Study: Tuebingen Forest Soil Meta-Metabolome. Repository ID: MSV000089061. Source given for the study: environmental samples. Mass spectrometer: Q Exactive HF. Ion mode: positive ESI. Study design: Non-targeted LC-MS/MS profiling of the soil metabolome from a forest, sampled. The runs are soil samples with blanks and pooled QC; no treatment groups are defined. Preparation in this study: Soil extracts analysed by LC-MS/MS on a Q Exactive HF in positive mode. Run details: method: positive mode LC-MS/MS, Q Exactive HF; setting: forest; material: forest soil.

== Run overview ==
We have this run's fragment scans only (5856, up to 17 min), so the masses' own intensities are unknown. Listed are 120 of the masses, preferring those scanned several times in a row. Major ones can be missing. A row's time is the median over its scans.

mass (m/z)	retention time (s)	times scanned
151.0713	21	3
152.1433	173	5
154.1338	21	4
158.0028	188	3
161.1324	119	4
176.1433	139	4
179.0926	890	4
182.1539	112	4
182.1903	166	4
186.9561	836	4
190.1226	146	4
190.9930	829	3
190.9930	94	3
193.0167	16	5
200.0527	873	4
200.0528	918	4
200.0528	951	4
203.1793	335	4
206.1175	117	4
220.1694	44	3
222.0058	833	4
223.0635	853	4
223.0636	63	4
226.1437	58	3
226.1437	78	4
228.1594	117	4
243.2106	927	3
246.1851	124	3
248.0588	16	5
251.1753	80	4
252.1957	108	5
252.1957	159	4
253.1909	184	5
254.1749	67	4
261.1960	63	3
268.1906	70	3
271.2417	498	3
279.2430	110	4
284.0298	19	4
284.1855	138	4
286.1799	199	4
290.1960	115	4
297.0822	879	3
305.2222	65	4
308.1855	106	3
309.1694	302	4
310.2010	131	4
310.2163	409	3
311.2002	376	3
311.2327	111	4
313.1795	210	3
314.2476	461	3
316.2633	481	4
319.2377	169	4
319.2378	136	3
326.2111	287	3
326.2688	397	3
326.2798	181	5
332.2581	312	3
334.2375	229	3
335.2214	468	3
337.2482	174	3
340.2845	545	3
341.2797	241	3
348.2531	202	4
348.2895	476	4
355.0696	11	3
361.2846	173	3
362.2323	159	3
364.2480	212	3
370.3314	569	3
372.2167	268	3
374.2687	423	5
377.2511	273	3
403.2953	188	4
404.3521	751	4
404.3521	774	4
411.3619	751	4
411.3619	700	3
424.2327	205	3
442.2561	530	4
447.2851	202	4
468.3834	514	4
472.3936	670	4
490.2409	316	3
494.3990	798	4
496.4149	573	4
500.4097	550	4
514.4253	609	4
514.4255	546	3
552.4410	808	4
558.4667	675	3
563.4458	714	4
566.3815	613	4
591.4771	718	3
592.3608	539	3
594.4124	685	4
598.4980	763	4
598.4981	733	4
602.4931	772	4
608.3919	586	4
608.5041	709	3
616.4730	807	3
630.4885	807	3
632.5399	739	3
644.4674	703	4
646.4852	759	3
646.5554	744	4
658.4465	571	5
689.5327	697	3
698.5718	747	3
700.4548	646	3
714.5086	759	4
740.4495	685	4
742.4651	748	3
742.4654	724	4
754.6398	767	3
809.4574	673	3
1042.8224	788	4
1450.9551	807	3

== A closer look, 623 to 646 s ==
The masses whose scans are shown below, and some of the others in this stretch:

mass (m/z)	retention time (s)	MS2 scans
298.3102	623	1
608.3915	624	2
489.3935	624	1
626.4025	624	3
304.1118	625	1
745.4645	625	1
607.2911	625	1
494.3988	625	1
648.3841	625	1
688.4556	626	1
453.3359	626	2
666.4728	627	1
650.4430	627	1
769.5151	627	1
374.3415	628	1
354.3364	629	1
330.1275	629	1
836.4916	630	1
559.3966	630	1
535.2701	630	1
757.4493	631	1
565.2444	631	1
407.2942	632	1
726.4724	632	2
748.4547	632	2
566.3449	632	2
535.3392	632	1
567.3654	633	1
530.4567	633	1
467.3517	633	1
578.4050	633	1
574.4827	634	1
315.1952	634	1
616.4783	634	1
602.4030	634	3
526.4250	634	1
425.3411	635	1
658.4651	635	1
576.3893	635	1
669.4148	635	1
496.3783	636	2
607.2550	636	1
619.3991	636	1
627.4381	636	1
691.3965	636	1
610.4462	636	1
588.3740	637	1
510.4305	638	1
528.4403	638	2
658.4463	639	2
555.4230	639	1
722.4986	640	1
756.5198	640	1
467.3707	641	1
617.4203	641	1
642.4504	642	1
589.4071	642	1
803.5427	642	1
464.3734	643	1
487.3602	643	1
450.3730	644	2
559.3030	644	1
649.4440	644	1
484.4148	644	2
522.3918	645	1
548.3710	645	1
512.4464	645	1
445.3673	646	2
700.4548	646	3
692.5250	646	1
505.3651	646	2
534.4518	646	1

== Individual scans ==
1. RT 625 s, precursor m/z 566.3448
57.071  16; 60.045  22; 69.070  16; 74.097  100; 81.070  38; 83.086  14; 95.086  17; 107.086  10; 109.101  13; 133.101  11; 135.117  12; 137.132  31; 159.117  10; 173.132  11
Low-mass fragments fit 137.132 C10H17+, 109.101 C8H13+, 95.086 C7H11+, 83.086 C6H11+, 81.070 C6H9+.

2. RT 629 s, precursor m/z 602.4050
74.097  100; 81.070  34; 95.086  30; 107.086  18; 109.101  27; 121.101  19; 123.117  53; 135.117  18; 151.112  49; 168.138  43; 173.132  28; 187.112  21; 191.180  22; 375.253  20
Ion formula probably C35H56NO7+. Another ion of the same compound would help confirm this. Confidence 0.75.

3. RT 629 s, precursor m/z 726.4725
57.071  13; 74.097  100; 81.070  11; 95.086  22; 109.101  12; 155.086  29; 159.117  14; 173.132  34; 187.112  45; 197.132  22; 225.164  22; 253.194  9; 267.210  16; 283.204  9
Low-mass fragments fit 155.086 C12H11+, 109.101 C8H13+, 95.086 C7H11+, 81.070 C6H9+, 74.097 C4H12N+.

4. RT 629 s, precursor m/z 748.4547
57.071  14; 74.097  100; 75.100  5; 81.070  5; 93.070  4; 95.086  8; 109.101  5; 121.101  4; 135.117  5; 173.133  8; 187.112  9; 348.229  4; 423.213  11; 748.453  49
Low-mass fragments fit 109.101 C8H13+, 95.086 C7H11+.

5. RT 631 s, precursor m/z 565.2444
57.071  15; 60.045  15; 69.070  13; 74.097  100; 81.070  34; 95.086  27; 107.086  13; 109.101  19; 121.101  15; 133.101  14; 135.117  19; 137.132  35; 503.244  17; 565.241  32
Ranked ion formulas (unconfirmed): C20H41N2O16+ 0.30. Low-mass fragments fit 137.132 C10H17+, 109.101 C8H13+, 95.086 C7H11+, 81.070 C6H9+, 74.097 C4H12N+.

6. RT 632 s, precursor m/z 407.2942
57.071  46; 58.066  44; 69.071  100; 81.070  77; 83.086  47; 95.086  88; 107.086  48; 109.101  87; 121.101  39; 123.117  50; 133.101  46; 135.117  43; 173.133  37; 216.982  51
Peaks explained: 95.086 C7H11+, 69.071 C5H9+. Ion formula probably C28H39O2+. Confidence 0.69.

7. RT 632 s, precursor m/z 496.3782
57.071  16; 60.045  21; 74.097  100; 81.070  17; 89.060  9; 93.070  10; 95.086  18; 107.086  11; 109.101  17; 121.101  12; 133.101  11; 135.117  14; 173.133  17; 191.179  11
Fragments: 74.097 C4H12N+, 60.045 C2H6NO+. The ion is C32H50NO3+. Confidence 0.99.

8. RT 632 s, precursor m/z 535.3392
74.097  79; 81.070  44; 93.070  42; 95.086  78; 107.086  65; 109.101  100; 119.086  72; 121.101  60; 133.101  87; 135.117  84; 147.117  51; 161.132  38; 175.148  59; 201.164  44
Ion formula probably C32H48NaO5+. Another ion of the same compound would help confirm this. Confidence 0.76.

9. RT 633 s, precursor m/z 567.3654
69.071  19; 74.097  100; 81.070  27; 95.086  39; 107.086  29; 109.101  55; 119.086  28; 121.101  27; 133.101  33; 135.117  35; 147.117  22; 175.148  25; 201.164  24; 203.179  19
Low-mass fragments fit 119.086 C9H11+, 109.101 C8H13+, 107.086 C8H11+, 95.086 C7H11+, 81.070 C6H9+.

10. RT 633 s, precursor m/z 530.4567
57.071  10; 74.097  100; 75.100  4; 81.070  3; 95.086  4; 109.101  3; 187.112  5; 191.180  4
Fragments: 191.180 C14H23+, 187.112 C13H15O+, 95.086 C7H11+, 57.071 C4H9+. The ion is C34H60NO3+. Confidence 0.99.

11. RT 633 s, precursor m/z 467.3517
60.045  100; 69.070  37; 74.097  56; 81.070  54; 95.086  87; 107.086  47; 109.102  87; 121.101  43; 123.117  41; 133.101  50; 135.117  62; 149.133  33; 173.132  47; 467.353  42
Assigned product ions: 109.102 C8H13+, 95.086 C7H11+, 81.070 C6H9+. Ion formula probably C31H47O3+. Confidence 0.80.

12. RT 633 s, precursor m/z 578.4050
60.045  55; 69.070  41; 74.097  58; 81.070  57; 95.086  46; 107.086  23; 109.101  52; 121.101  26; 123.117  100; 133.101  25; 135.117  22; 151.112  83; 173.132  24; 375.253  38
Ion formula probably C33H56NO7+. Confidence 0.86.

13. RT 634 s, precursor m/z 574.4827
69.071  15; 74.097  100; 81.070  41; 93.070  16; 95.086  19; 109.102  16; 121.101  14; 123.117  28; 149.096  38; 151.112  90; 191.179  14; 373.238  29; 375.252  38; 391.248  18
Fragment formulas: 151.112 C10H15O+, 74.097 C4H12N+. Ion formula probably C36H64NO4+. Confidence 0.60.

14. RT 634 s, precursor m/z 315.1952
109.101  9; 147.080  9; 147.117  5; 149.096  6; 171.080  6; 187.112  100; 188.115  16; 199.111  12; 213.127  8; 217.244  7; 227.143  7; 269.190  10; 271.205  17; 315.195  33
Peaks explained: 271.205 C19H27O+, 199.111 C14H15O+, 187.112 C13H15O+. C20H26O3, [M+H]+: 1,4a-dimethyl-9-oxo-7-propan-2-yl-3,4,10,10a-tetrahydro-2H-phenanthrene-1-carboxylic acid or an isomer (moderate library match). CC(C)c1ccc2c(c1)C(=O)CC1C(C)(C(=O)O)CCCC21C

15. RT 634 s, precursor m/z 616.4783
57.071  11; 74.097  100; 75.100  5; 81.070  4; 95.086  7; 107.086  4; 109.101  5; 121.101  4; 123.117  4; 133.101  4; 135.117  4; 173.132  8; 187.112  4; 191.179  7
Low-mass fragments fit 109.101 C8H13+, 95.086 C7H11+.

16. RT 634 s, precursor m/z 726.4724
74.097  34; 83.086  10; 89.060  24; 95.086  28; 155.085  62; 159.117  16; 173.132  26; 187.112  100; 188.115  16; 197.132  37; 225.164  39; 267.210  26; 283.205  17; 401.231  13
Ranked ion formulas (unconfirmed): C46H64NO6+ 0.53. If C46H64NO6+: assigned ions: 225.164 C17H21+, 197.132 C15H17+, 187.112 C13H15O+, 155.085 C12H11+, 95.086 C7H11+, 74.097 C4H12N+.

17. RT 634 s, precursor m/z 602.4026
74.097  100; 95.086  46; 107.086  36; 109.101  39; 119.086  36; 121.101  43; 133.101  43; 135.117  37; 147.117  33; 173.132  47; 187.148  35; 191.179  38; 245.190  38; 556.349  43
Low-mass fragments fit 119.086 C9H11+, 109.101 C8H13+, 107.086 C8H11+, 95.086 C7H11+.

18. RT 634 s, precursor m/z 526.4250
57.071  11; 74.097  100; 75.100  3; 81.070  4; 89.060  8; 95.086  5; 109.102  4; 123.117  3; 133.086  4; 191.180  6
Peaks explained: 191.180 C14H23+, 109.102 C8H13+, 95.086 C7H11+, 74.097 C4H12N+, 57.071 C4H9+. The ion is C34H56NO3+. Confidence 0.97.

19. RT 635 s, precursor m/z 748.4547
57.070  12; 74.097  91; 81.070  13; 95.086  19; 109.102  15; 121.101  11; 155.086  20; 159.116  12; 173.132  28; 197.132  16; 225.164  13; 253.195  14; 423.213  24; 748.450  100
Low-mass fragments fit 155.086 C12H11+, 109.102 C8H13+, 95.086 C7H11+, 81.070 C6H9+.

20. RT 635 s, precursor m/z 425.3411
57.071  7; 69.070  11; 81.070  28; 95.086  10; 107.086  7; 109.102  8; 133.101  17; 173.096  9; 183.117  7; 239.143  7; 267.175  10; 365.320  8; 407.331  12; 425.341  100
Peaks explained: 407.331 C29H43O+, 267.175 C19H23O+, 81.070 C6H9+, 69.070 C5H9+. The ion is C29H45O2+. Confidence 1.00.

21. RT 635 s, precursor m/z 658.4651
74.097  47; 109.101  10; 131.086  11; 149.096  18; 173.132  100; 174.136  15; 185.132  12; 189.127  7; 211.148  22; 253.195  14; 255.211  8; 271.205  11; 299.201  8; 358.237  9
Low-mass fragments fit 149.096 C10H13O+, 109.101 C8H13+.

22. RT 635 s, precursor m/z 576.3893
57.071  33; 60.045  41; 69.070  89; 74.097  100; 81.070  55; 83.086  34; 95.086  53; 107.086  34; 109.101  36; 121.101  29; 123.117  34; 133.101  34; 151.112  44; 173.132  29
Fragment formulas: 151.112 C10H15O+, 95.086 C7H11+, 81.070 C6H9+, 69.070 C5H9+. The ion is C33H54NO7+. Confidence 0.96.

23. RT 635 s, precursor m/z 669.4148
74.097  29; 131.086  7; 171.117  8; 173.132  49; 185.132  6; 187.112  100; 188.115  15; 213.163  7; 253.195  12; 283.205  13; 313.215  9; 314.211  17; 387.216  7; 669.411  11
No confident match or formula.

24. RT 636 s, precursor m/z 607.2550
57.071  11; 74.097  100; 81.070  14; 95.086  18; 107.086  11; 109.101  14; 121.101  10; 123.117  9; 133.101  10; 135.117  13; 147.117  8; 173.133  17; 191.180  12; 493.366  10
Ranked ion formulas (unconfirmed): C22H43N2O17+ 0.16. Low-mass fragments fit 109.101 C8H13+, 107.086 C8H11+, 95.086 C7H11+, 81.070 C6H9+, 74.097 C4H12N+.

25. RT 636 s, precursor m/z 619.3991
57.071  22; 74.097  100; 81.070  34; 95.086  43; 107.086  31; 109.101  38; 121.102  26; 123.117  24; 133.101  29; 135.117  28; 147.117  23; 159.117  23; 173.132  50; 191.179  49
Low-mass fragments fit 109.101 C8H13+, 107.086 C8H11+, 95.086 C7H11+, 81.070 C6H9+, 74.097 C4H12N+.

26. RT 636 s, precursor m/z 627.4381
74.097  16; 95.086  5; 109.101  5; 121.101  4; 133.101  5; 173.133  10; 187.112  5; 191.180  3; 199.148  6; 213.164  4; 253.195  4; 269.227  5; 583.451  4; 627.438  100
C40H60NaO4+; most likely C40H60O4 as [M+Na]+. No structure assigned. Another ion of the same compound would help confirm this. Confidence 0.77.

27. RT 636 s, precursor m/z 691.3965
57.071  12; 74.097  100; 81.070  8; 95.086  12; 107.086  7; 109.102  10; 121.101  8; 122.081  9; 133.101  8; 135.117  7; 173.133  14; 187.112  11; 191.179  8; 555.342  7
Low-mass fragments fit 122.081 C4H12NO3+, 109.102 C8H13+, 95.086 C7H11+, 81.070 C6H9+, 74.097 C4H12N+.

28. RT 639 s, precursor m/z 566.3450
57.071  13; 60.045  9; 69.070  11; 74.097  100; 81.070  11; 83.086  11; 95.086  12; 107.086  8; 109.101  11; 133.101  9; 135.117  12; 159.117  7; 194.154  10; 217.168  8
Low-mass fragments fit 109.101 C8H13+, 95.086 C7H11+, 81.070 C6H9+, 74.097 C4H12N+, 69.070 C5H9+.

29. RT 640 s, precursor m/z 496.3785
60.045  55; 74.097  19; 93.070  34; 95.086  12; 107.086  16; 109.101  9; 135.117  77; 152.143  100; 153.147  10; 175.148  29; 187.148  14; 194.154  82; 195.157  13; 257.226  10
The ion is C32H50NO3+. This scan alone may not settle the call. Confidence 0.97.

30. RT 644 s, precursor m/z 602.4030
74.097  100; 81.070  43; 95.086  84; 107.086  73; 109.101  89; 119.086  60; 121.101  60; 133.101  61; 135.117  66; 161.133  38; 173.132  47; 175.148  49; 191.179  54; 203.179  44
Low-mass fragments fit 119.086 C9H11+, 109.101 C8H13+, 107.086 C8H11+, 95.086 C7H11+.

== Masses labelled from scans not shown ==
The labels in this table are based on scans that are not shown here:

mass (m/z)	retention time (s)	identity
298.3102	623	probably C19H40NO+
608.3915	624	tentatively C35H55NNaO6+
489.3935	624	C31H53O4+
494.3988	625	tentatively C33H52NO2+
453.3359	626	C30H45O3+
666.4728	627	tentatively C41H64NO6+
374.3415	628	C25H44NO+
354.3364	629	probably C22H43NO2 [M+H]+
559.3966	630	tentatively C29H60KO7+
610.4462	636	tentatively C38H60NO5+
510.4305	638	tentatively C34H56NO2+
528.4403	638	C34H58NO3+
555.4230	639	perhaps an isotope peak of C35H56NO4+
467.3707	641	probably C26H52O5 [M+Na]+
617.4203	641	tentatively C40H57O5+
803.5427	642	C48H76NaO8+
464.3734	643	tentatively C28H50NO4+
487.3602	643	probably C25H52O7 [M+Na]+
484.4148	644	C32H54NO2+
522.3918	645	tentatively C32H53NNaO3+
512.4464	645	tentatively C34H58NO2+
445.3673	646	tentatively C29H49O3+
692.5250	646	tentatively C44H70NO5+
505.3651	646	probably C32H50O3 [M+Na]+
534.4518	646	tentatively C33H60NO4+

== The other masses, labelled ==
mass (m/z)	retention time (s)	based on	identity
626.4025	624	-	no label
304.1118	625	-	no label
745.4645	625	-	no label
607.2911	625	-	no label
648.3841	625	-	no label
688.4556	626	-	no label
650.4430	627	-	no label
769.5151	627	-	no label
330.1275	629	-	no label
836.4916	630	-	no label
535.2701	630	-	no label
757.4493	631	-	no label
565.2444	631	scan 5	no label
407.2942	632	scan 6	tentatively C28H39O2+
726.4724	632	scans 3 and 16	no label
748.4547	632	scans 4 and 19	no label
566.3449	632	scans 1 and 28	no label
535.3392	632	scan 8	tentatively C32H48NaO5+
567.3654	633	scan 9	no label
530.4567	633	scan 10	C34H60NO3+
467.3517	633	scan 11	tentatively C31H47O3+
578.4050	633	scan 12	tentatively C33H56NO7+
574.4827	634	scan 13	tentatively C36H64NO4+
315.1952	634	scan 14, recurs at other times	tentatively 1,4a-dimethyl-9-oxo-7-propan-2-yl-3,4,10,10a-tetrahydro-2H-phenanthrene-1-carboxylic acid or an isomer, C20H26O3 [M+H]+ (perhaps background, or a peak's tail)
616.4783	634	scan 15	no label
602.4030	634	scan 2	tentatively C35H56NO7+
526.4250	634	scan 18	C34H56NO3+
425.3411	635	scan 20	C29H45O2+
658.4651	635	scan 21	no label
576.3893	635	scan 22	C33H54NO7+
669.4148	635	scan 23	no label
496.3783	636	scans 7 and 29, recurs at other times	C32H50NO3+ (perhaps background, or a peak's tail)
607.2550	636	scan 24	no label
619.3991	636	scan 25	no label
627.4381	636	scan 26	probably C40H60O4 [M+Na]+
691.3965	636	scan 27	no label
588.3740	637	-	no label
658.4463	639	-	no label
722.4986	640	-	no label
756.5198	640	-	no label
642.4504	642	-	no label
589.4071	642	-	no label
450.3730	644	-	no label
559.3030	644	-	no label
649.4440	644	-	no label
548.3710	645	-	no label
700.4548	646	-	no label